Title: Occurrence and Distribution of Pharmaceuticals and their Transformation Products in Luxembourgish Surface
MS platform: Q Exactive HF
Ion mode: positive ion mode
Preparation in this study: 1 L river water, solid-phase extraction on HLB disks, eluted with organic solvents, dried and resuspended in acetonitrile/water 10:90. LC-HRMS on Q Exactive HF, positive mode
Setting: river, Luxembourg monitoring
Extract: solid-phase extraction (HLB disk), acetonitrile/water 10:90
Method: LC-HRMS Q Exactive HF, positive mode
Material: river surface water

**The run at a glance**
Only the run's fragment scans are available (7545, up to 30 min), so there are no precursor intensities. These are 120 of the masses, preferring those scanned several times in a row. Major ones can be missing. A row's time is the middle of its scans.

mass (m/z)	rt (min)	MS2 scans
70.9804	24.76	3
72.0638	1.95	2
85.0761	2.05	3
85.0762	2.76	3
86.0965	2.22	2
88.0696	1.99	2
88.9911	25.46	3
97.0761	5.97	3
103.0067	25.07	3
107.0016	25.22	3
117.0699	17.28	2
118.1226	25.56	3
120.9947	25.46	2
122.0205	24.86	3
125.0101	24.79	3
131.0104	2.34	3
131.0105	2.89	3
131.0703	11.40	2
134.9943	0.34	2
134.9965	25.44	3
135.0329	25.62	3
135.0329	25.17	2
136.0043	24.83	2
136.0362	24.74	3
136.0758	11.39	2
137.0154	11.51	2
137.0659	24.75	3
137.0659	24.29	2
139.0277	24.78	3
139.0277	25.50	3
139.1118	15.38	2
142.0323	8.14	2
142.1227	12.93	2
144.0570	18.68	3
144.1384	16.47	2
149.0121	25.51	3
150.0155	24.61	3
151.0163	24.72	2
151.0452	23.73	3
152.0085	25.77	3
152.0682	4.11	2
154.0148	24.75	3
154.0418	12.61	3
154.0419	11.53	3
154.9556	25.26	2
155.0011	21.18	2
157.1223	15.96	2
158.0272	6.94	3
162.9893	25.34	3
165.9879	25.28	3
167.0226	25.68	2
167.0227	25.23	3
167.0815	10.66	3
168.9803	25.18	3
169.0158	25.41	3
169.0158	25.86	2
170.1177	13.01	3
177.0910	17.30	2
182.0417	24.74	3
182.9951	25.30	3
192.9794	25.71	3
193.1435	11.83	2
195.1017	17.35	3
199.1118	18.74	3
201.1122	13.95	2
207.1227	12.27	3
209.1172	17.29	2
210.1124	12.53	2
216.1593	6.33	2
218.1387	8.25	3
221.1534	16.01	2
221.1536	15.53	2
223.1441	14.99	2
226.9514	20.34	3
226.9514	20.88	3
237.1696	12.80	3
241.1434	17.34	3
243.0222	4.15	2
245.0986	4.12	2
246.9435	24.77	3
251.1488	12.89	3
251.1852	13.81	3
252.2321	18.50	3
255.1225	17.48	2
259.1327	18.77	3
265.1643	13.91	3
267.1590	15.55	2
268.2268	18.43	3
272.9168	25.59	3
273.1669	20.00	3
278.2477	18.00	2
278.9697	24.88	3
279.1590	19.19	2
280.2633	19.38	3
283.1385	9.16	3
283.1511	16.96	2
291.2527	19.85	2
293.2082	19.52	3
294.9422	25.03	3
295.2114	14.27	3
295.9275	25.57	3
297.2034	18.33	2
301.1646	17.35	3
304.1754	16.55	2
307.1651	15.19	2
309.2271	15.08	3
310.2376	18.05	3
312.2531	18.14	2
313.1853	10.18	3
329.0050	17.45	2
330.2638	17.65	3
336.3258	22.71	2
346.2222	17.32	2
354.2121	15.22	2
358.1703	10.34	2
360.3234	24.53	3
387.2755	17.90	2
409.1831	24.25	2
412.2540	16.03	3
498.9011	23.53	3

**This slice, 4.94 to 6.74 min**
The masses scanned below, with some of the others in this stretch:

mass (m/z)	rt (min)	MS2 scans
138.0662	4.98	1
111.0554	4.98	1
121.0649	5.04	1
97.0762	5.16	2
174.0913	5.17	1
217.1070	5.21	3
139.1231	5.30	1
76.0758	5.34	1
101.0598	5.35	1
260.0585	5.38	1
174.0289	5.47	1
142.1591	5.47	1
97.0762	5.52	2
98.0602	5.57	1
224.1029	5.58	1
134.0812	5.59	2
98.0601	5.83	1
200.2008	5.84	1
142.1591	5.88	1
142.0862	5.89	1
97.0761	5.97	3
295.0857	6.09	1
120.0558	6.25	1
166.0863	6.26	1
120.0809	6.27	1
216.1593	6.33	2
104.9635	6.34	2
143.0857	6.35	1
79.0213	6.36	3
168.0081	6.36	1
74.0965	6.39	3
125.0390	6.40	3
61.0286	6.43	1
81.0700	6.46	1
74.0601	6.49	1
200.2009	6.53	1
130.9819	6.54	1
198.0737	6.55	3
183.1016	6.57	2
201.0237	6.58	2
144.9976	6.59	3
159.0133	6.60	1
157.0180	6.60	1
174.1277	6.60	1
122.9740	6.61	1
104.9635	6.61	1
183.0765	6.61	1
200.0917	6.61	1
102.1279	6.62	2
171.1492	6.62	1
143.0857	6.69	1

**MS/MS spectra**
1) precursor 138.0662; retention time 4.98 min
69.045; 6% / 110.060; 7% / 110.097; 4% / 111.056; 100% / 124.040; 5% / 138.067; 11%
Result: Ion formula C6H8N3O+; adduct and structure open. Confidence 1.00.
Fragment ions: 69.045 C3H5N2+ | 111.056 C5H7N2O+ | 138.067 C6H8N3O+ (precursor)

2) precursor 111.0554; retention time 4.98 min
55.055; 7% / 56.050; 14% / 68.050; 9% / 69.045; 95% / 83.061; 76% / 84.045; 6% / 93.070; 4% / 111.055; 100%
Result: Ion formula C5H7N2O+; adduct and structure open. Confidence 1.00.
Fragment ions: 55.055 C4H7+ | 56.050 C3H6N+ | 68.050 C4H6N+ | 69.045 C3H5N2+ | 83.061 C4H7N2+ | 84.045 C4H6NO+ | 111.055 C5H7N2O+ (precursor)

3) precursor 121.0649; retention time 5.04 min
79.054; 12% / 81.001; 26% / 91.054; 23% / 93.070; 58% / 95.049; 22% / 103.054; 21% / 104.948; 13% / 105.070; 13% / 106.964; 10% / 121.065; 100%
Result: Ion formula C8H9O+; adduct and structure open. Confidence 1.00.
Fragment ions: 79.054 C6H7+ | 91.054 C7H7+ | 93.070 C7H9+ | 95.049 C6H7O+ | 103.054 C8H7+ | 121.065 C8H9O+ (precursor)

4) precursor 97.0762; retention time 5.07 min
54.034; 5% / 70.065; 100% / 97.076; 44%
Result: C5H9N2+; most likely C5H8N2 as [M+H]+. No structure assigned. Confidence 0.92.
Fragment ions: 54.034 C3H4N+ | 70.065 C4H8N+ | 97.076 C5H9N2+ (precursor)
Candidates for C5H8N2 [M+H]+, with the chance of each: pyrrolidine-2-carbonitrile, N#CC1CCCN1 0.30 | something else 0.70

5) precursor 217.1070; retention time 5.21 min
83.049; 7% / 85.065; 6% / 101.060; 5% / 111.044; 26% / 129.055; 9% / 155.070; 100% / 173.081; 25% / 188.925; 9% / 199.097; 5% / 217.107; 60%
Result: Ion formula C10H17O5+; adduct and structure open. Confidence 0.95.
Fragment ions: 83.049 C5H7O+ | 85.065 C5H9O+ | 101.060 C5H9O2+ | 111.044 C6H7O2+ | 129.055 C6H9O3+ | 155.070 C8H11O3+ | 173.081 C8H13O4+ | 199.097 C10H15O4+ | 217.107 C10H17O5+ (precursor)

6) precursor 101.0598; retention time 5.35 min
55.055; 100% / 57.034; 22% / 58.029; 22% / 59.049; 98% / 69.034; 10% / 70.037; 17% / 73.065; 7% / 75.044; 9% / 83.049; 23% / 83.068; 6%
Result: C5H9O2+; most likely C5H8O2 as [M+H]+. No structure assigned. Confidence 0.98.
Fragment ions: 55.055 C4H7+ | 57.034 C3H5O+ | 59.049 C3H7O+ | 69.034 C4H5O+ | 73.065 C4H9O+ | 75.044 C3H7O2+ | 83.049 C5H7O+
Candidates for C5H8O2 [M+H]+, with the chance of each: 5-valerolactone, O=C1CCCCO1 0.13 | Gamma-Valerolactone, CC1CCC(=O)O1 0.07 | Glutaraldehyde, O=CCCCC=O 0.05 | Acetylacetone, CC(=O)CC(C)=O 0.04 | something else 0.71

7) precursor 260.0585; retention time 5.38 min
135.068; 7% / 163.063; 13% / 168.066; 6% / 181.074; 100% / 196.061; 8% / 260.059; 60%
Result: Ranked ion formulas (unconfirmed): C10H14NO5S+ 0.88. If right, neutral C10H13NO5S, [M+H]+. Under C10H14NO5S+: peaks explained: 196.061 C9H10NO4+, 168.066 C8H10NO3+.

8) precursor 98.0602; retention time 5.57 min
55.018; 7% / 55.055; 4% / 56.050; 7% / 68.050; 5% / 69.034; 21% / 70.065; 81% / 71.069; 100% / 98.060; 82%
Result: Ion formula C5H8NO+; adduct and structure open. Confidence 1.00.
Fragment ions: 55.018 C3H3O+ | 55.055 C4H7+ | 56.050 C3H6N+ | 68.050 C4H6N+ | 69.034 C4H5O+ | 70.065 C4H8N+ | 98.060 C5H8NO+ (precursor)

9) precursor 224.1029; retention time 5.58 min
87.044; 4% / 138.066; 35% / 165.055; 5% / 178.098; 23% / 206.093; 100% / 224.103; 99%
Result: C10H14N3O3+; most likely C10H13N3O3 as [M+H]+. No structure assigned. Confidence 0.95.
Fragment ions: 87.044 C4H7O2+ | 138.066 C6H8N3O+ | 165.055 C9H9O3+ | 178.098 C9H12N3O+ | 206.093 C10H12N3O2+ | 224.103 C10H14N3O3+ (precursor)

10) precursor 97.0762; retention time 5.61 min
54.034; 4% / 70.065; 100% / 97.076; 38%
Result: C5H9N2+; most likely C5H8N2 as [M+H]+. No structure assigned. Confidence 0.92.
Fragment ions: 54.034 C3H4N+ | 70.065 C4H8N+ | 97.076 C5H9N2+ (precursor)
Candidates for C5H8N2 [M+H]+, with the chance of each: pyrrolidine-2-carbonitrile, N#CC1CCCN1 0.30 | something else 0.70

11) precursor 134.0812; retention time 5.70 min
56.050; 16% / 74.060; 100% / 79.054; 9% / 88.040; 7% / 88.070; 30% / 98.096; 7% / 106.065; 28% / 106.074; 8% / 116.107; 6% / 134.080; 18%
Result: Neutral losses: C2H4O2 to 74.060. Low-mass fragments fit 88.040 C3H6NO2+, 74.060 C3H8NO+, 56.050 C3H6N+.

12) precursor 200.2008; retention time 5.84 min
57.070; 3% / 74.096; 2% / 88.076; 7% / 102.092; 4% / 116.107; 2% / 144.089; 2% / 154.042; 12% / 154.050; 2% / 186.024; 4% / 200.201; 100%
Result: C12H26NO+; most likely C12H25NO as [M+H]+. No structure assigned.

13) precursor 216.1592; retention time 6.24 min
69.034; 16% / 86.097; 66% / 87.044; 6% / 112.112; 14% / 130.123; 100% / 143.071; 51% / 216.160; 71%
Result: C11H22NO3+; most likely C11H21NO3 as [M+H]+. No structure assigned. Confidence 0.99.
Fragment ions: 69.034 C4H5O+ | 86.097 C5H12N+ | 87.044 C4H7O2+ | 112.112 C7H14N+ | 130.123 C7H16NO+ | 143.071 C7H11O3+ | 216.160 C11H22NO3+ (precursor)
Candidates for C11H21NO3 [M+H]+, with the chance of each: [3-(butylamino)-2-hydroxypropyl] 2-methylprop-2-enoate, C=C(C)C(=O)OCC(O)CNCCCC 0.09 | [3-(diethylamino)-2-hydroxypropyl] 2-methylprop-2-enoate, C=C(C)C(=O)OCC(O)CN(CC)CC 0.04 | something else 0.87

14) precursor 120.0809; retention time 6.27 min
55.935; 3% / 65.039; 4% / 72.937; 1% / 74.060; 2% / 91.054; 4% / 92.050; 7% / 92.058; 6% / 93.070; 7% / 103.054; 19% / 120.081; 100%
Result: Ion formula C8H10N+; adduct and structure open. Possibly formed in the source. Confidence 1.00.
Fragment ions: 65.039 C5H5+ | 91.054 C7H7+ | 92.050 C6H6N+ | 93.070 C7H9+ | 103.054 C8H7+ | 120.081 C8H10N+ (precursor)

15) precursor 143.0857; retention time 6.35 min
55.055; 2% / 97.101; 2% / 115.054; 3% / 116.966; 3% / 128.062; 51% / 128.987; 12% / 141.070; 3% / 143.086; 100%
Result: Best ion formula, uncertain: C11H11+. The call may need more than this one scan. Confidence 0.81.
Fragment ions: 55.055 C4H7+ | 115.054 C9H7+ | 128.062 C10H8+• | 143.086 C11H11+ (precursor)

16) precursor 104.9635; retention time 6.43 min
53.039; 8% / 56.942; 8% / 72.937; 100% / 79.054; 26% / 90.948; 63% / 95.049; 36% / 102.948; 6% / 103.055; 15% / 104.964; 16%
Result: Likely iron adduct ion: FeCH5O2+. Confidence 0.97.

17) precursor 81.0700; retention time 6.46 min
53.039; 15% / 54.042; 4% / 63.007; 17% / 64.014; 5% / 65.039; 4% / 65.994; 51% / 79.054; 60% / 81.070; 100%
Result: Ion formula C6H9+; adduct and structure open. Possibly formed in the source.

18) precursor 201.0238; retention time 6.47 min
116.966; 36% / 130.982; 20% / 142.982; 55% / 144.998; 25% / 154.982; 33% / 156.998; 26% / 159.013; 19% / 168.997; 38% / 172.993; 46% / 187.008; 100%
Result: Neutral losses: C2H4 to 172.993, CH4O to 168.997, C2H2O to 159.013, C2H6O to 154.982.

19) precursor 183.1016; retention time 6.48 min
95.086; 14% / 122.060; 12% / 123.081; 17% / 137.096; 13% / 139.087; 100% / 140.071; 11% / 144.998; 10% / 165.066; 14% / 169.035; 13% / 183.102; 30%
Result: C10H15O3+; most likely C10H14O3 as [M+H]+. No structure assigned.

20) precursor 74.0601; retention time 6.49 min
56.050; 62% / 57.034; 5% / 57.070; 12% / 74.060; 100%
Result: C3H8NO+; most likely C3H7NO as [M+H]+. No structure assigned. Confidence 0.92.
Fragment ions: 56.050 C3H6N+ | 57.034 C3H5O+ | 74.060 C3H8NO+ (precursor)
Candidates for C3H7NO [M+H]+, with the chance of each: Aminoacetone, CC(=O)CN 0.51 | something else 0.49

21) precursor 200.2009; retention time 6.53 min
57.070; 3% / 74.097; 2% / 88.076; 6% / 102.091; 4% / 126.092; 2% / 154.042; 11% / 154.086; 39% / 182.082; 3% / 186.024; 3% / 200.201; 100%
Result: C12H26NO+; most likely C12H25NO as [M+H]+. No structure assigned.

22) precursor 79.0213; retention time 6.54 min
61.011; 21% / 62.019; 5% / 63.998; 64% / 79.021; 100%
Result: [M+H]+ of C2H6OS: Dimethyl sulfoxide, C[S+](C)[O-]. Confidence 0.90.
Fragment ions: 61.011 C2H5S+ | 79.021 C2H7OS+ (precursor)
Candidates for C2H6OS [M+H]+, with the chance of each: Dimethyl sulfoxide, C[S+](C)[O-] 0.90 | something else 0.10

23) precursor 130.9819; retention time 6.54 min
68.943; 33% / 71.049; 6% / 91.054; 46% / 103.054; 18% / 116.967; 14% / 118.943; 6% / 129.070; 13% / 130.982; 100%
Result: No annotation.

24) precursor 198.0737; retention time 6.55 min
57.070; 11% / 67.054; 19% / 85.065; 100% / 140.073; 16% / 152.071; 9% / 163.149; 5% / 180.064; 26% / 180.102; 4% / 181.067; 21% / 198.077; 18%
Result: Best ion formula, uncertain: C9H12NO4+. Confidence 0.88.
Fragment ions: 57.070 C4H9+ | 67.054 C5H7+ | 85.065 C5H9O+ | 152.071 C8H10NO2+ | 198.077 C9H12NO4+ (precursor)

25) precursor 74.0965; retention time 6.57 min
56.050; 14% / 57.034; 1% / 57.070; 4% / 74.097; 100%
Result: Best ion formula, uncertain: C4H12N+.

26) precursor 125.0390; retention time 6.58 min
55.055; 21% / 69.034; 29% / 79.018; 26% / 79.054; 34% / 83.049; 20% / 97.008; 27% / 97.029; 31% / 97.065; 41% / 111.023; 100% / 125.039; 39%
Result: Neutral losses: C2H4 to 97.008.

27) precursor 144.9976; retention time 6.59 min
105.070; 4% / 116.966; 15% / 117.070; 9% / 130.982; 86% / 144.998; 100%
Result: Likely inorganic or metal-containing ion. Confidence 0.80.

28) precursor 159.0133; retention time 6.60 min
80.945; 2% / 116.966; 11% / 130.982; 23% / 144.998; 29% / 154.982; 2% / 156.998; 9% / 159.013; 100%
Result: Likely inorganic or metal-containing ion. A better scan would help confirm this. Confidence 0.78.

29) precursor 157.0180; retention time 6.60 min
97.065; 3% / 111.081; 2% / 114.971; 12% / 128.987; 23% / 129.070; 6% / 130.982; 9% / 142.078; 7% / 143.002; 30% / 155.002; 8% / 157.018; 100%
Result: Neutral losses: C2H4 to 128.987, C3H6 to 114.971.

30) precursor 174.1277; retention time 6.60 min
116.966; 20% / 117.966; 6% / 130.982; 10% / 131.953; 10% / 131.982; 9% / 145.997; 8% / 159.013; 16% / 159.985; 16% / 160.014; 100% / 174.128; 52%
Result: Best ion formula, uncertain: C12H16N+. This ion alone may not settle the call. Much of the strong signal is not assigned to this ion.

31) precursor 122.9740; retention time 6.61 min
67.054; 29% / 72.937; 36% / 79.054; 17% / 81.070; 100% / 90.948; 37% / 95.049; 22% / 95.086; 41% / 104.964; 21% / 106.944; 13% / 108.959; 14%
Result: Neutral losses: H2O to 104.964, CH4O to 90.948.

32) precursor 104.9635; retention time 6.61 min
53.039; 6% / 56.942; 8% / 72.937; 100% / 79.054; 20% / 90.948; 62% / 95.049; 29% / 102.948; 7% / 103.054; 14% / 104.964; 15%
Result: Likely iron adduct ion: FeCH5O2+. Confidence 0.97.

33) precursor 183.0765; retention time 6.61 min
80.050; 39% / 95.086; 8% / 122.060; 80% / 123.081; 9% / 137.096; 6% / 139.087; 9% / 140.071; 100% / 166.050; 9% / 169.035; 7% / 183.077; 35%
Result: C8H11N2O3+; most likely C8H10N2O3 as [M+H]+. No structure assigned. Confidence 0.72.
Fragment ions: 80.050 C5H6N+ | 95.086 C7H11+ | 122.060 C7H8NO+ | 139.087 C7H11N2O+ | 140.071 C7H10NO2+ | 166.050 C8H8NO3+ | 183.077 C8H11N2O3+ (precursor)

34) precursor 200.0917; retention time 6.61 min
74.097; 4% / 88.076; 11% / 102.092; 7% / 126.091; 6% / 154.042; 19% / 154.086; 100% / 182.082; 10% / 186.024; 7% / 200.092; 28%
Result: Ion formula C9H14NO4+; adduct and structure open. Confidence 1.00.
Fragment ions: 88.076 C4H10NO+ | 102.092 C5H12NO+ | 126.091 C7H12NO+ | 154.086 C8H12NO2+ | 182.082 C9H12NO3+ | 200.092 C9H14NO4+ (precursor)

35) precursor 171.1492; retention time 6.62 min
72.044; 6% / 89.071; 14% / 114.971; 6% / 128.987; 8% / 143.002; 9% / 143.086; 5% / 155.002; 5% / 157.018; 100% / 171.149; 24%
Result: Best ion formula, uncertain: C9H19N2O+. Much of the strong signal is not assigned to this ion.

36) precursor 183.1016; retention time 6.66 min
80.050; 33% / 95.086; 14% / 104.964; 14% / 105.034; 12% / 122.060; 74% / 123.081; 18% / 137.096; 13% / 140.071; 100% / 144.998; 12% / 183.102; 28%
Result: C10H15O3+; most likely C10H14O3 as [M+H]+. No structure assigned.

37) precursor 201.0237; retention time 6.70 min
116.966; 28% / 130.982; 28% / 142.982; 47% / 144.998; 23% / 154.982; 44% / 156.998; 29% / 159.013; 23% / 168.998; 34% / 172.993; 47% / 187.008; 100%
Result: Neutral losses: C2H4 to 172.993, CH4O to 168.998, C2H2O to 159.013, C2H6O to 154.982.

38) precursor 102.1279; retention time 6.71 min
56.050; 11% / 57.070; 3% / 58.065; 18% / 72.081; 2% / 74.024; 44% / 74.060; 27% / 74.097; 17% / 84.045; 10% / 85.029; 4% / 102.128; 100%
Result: Ion formula C6H16N+; adduct and structure open.

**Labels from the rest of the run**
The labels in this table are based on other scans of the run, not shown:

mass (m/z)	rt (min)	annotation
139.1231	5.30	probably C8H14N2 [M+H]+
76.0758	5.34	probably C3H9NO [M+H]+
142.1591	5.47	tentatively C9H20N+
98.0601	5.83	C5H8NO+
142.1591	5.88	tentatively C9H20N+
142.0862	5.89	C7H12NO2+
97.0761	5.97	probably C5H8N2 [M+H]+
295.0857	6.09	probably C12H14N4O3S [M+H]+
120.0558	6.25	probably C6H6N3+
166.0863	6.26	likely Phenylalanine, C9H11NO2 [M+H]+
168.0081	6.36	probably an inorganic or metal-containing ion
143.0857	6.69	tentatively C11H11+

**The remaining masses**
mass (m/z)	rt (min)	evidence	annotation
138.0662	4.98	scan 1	C6H8N3O+
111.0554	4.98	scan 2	C5H7N2O+
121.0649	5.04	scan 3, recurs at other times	C8H9O+ (perhaps background, or a peak's tail)
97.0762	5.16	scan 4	probably C5H8N2 [M+H]+
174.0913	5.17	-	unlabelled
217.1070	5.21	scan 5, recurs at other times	C10H17O5+ (perhaps background, or a peak's tail)
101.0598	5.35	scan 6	probably C5H8O2 [M+H]+
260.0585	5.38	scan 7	unlabelled
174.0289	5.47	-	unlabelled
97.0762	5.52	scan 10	probably C5H8N2 [M+H]+
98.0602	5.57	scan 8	C5H8NO+
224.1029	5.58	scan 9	probably C10H13N3O3 [M+H]+
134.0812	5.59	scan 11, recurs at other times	unlabelled (perhaps background, or a peak's tail)
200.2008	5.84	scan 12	probably C12H25NO [M+H]+
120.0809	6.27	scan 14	C8H10N+
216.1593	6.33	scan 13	probably C11H21NO3 [M+H]+
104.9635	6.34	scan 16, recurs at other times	probably an iron adduct ion (perhaps background, or a peak's tail)
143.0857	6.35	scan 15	tentatively C11H11+
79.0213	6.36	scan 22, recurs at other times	Dimethyl sulfoxide, C2H6OS [M+H]+, usually a lab contaminant (perhaps background, or a peak's tail)
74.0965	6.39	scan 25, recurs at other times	tentatively C4H12N+ (perhaps background, or a peak's tail)
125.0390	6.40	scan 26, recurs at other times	unlabelled (perhaps background, or a peak's tail)
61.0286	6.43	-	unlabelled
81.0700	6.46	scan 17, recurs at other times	probably C6H9+ (perhaps background, or a peak's tail)
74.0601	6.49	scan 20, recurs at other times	probably C3H7NO [M+H]+ (perhaps background, or a peak's tail)
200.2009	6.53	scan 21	probably C12H25NO [M+H]+
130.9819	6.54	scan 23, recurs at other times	unlabelled (perhaps background, or a peak's tail)
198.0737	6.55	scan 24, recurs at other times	tentatively C9H12NO4+ (perhaps background, or a peak's tail)
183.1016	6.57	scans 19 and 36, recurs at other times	probably C10H14O3 [M+H]+ (perhaps background, or a peak's tail)
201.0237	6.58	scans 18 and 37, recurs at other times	unlabelled (perhaps background, or a peak's tail)
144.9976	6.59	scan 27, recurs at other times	probably an inorganic or metal-containing ion (perhaps background, or a peak's tail)
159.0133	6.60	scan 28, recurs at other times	probably an inorganic or metal-containing ion (perhaps background, or a peak's tail)
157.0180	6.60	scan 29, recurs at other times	unlabelled (perhaps background, or a peak's tail)
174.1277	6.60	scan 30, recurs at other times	tentatively C12H16N+ (the spectrum may be mixed) (perhaps background, or a peak's tail)
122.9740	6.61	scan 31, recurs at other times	unlabelled (perhaps background, or a peak's tail)
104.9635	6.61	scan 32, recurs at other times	probably an iron adduct ion (perhaps background, or a peak's tail)
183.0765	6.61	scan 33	probably C8H10N2O3 [M+H]+
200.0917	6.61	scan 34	C9H14NO4+
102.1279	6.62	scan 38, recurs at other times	probably C6H16N+ (perhaps background, or a peak's tail)
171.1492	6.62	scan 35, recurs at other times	tentatively C9H19N2O+ (the spectrum may be mixed) (perhaps background, or a peak's tail)